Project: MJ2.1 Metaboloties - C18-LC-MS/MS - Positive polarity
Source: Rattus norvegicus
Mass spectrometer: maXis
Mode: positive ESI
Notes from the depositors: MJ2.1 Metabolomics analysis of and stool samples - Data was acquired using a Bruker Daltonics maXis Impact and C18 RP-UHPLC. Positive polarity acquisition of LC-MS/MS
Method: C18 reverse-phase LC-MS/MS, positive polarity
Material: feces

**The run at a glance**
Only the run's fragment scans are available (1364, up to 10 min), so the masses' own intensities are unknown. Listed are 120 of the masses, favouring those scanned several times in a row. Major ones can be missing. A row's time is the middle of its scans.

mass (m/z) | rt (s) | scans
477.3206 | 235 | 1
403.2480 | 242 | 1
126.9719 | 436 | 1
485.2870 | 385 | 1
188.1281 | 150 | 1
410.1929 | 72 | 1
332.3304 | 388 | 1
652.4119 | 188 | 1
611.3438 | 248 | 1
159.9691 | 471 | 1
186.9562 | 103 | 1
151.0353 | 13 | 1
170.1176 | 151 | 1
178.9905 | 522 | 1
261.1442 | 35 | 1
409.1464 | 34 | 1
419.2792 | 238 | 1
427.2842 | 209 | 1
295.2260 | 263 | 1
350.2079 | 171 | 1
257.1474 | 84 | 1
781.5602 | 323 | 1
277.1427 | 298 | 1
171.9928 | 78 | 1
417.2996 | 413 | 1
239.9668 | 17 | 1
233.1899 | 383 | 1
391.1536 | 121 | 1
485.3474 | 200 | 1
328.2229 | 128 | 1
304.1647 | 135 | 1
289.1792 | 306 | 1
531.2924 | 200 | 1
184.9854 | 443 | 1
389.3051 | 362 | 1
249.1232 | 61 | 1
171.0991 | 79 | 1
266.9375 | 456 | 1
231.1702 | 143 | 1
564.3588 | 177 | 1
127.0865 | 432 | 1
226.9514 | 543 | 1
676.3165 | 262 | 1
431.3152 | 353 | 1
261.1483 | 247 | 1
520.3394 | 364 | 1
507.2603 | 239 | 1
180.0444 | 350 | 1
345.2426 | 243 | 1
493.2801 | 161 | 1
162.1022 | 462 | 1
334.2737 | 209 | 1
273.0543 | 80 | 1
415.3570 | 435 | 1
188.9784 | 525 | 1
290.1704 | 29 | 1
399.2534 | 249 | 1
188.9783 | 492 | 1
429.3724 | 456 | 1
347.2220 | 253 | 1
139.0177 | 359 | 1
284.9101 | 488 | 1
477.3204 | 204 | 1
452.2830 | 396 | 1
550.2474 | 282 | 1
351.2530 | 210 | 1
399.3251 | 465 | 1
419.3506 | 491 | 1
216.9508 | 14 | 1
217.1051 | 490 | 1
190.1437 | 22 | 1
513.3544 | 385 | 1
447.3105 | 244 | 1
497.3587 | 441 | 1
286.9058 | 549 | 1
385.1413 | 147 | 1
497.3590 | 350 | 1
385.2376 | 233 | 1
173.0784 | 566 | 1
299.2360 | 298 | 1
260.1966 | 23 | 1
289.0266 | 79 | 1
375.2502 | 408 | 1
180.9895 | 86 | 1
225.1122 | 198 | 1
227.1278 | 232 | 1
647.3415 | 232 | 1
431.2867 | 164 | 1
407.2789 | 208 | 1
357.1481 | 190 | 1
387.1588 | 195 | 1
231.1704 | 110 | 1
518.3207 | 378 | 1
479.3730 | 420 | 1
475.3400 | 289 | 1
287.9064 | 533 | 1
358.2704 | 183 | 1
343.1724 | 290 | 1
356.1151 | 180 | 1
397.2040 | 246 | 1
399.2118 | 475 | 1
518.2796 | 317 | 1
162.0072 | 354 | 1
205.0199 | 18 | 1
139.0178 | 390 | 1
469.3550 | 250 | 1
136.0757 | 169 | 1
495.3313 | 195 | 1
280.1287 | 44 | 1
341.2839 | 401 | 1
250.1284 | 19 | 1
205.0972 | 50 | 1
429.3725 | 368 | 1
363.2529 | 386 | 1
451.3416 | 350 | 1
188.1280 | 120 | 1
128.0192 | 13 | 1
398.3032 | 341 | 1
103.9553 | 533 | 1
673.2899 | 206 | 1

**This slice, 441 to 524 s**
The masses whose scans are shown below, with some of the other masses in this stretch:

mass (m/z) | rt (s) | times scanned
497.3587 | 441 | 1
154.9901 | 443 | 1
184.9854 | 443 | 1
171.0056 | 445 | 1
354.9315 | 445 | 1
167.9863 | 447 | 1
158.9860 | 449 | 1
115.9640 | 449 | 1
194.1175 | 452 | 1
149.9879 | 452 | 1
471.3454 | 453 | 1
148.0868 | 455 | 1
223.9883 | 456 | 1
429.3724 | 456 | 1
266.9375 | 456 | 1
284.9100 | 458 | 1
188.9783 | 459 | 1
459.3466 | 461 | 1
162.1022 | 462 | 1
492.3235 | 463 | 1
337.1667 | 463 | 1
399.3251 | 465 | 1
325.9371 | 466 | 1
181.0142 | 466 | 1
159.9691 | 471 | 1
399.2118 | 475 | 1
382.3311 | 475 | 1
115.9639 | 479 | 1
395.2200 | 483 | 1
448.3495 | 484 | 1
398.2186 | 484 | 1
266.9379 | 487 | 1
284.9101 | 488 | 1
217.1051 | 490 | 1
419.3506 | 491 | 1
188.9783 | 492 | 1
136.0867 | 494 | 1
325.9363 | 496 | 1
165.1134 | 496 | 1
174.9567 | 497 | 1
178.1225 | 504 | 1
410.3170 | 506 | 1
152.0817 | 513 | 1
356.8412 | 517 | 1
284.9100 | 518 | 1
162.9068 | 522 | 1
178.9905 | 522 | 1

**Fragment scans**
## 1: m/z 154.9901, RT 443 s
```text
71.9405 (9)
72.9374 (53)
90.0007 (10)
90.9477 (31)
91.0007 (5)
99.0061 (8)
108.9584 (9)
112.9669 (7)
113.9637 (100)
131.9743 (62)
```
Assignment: Likely inorganic or metal-containing ion.

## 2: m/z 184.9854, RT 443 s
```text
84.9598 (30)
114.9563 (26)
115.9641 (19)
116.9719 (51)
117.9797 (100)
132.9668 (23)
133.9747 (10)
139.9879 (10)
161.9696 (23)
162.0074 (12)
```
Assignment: Likely inorganic or metal-containing ion.

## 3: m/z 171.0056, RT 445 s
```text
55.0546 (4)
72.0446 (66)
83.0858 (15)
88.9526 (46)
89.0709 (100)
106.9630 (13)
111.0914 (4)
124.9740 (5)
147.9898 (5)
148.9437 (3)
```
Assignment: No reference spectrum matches. No formula scored well.

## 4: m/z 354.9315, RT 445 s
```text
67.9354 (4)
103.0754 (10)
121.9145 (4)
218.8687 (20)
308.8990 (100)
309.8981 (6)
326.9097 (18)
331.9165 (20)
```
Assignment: Likely inorganic or metal-containing ion.

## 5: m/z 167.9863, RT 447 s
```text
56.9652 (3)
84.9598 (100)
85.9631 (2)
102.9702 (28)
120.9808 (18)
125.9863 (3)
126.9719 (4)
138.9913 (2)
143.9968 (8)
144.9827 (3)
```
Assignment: Likely inorganic or metal-containing ion.

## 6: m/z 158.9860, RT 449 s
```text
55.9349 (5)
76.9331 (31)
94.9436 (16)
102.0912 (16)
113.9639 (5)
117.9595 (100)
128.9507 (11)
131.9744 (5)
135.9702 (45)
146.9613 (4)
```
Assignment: Likely inorganic or metal-containing ion.

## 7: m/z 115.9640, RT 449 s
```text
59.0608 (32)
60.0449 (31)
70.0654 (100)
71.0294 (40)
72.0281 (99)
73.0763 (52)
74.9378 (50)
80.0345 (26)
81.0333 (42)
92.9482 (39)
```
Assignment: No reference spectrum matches. No formula scored well.

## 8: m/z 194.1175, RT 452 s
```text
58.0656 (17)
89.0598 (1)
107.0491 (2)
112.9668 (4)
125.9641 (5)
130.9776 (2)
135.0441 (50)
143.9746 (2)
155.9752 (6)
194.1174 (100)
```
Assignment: Best ion formula, uncertain: C11H16NO2+. The call may need more than this one scan.
Assigned peaks: 58.0656: C3H8N+ loss of C8H8O2 | 135.0441: C8H7O2+ loss of C3H9N | 194.1174: C11H16NO2+ (precursor)
Candidates for C11H15NO2 [M+H]+, with the chance of each: 26% Butyl 4-aminobenzoate, CCCCOC(=O)c1ccc(N)cc1 | 3% pentyl pyridine-4-carboxylate, CCCCCOC(=O)c1ccncc1 | 71% none of these

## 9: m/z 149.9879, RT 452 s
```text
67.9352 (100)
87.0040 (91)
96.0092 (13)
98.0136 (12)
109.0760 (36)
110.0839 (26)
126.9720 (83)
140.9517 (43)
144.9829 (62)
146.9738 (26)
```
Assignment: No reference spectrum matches. No formula scored well.

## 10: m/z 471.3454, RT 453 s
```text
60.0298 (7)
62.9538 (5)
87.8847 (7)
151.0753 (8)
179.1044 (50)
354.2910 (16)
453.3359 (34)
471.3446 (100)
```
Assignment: Best ion formula, uncertain: C28H48NaO4+. This ion alone may not settle the call.
Assigned peaks: 151.0753: C9H11O2+ | 179.1044: C9H16NaO2+ | 453.3359: C28H46NaO3+ loss of H2O | 471.3446: C28H48NaO4+ (precursor)

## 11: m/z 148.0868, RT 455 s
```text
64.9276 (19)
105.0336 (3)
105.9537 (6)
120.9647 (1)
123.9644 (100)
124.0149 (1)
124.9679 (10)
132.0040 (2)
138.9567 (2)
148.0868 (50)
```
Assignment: Best ion formula, uncertain: C8H10N3+. This ion alone may not settle the call. Some main peaks are unassigned, so the spectrum may be mixed.

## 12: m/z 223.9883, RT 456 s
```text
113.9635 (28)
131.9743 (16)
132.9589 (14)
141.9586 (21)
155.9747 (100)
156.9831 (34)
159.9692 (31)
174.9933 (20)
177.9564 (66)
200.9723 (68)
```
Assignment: Likely inorganic or metal-containing ion.

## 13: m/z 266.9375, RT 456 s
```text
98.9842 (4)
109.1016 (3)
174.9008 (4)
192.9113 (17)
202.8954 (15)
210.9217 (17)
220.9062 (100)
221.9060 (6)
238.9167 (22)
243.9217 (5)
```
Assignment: Likely inorganic or metal-containing ion.

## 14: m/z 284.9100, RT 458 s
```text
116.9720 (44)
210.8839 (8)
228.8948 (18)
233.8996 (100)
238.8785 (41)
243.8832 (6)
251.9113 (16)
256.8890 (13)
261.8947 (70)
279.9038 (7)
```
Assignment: Likely inorganic or metal-containing ion.

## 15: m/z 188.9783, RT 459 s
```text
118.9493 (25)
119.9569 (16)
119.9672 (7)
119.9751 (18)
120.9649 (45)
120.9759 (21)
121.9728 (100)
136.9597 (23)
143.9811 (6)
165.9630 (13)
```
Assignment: Likely inorganic or metal-containing ion.

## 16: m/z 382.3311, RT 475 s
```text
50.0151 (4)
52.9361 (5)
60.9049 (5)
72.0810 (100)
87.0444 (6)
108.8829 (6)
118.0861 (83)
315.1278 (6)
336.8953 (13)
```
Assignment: C23H44NO3+; most likely C23H43NO3 as [M+H]+. No structure assigned.
Assigned peaks: 72.0810: C4H10N+ | 87.0444: C4H7O2+ | 118.0861: C5H12NO2+

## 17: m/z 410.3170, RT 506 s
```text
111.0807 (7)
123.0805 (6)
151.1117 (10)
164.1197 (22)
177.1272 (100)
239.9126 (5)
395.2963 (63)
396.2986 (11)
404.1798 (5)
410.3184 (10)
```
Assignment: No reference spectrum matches. No formula scored well. Fragments with one fitting formula: 123.0805 C8H11O+, 111.0807 C7H11O+.

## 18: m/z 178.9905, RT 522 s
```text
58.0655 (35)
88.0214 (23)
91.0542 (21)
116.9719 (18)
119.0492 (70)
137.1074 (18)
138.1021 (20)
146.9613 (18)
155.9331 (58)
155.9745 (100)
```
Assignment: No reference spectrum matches. No formula scored well.

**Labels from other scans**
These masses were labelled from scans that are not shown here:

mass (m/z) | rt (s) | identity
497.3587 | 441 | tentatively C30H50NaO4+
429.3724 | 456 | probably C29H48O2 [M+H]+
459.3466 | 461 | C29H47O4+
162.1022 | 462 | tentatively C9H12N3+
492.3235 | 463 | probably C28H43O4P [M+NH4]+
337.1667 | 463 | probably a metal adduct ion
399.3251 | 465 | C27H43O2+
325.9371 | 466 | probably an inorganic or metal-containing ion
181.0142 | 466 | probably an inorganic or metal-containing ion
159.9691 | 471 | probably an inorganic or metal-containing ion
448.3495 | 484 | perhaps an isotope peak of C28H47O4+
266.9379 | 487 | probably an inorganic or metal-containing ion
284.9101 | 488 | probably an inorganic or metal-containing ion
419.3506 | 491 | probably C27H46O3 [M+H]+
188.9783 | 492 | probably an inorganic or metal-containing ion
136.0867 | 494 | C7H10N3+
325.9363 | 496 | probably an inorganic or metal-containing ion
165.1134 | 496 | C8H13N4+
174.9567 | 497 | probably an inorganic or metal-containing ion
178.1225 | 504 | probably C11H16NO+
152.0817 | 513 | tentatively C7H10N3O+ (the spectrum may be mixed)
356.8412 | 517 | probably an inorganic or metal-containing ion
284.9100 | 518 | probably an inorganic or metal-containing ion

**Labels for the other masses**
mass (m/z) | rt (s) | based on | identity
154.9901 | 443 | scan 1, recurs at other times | probably an inorganic or metal-containing ion (perhaps background, or a peak's tail)
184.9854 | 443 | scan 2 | probably an inorganic or metal-containing ion
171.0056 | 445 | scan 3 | unknown
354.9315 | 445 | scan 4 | probably an inorganic or metal-containing ion
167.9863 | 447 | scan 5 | probably an inorganic or metal-containing ion
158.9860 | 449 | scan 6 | probably an inorganic or metal-containing ion
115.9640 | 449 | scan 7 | unknown
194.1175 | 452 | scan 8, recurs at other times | tentatively C11H16NO2+ (perhaps background, or a peak's tail)
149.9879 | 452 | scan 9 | unknown
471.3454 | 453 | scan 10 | tentatively C28H48NaO4+
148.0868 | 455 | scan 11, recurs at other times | tentatively C8H10N3+ (the spectrum may be mixed) (perhaps background, or a peak's tail)
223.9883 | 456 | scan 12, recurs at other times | probably an inorganic or metal-containing ion (perhaps background, or a peak's tail)
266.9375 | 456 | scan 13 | probably an inorganic or metal-containing ion
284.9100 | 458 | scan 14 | probably an inorganic or metal-containing ion
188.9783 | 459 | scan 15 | probably an inorganic or metal-containing ion
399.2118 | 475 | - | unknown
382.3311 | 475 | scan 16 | probably C23H43NO3 [M+H]+
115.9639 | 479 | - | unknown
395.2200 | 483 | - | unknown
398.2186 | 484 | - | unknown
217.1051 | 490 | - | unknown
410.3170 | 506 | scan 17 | unknown
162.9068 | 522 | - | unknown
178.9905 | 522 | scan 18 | unknown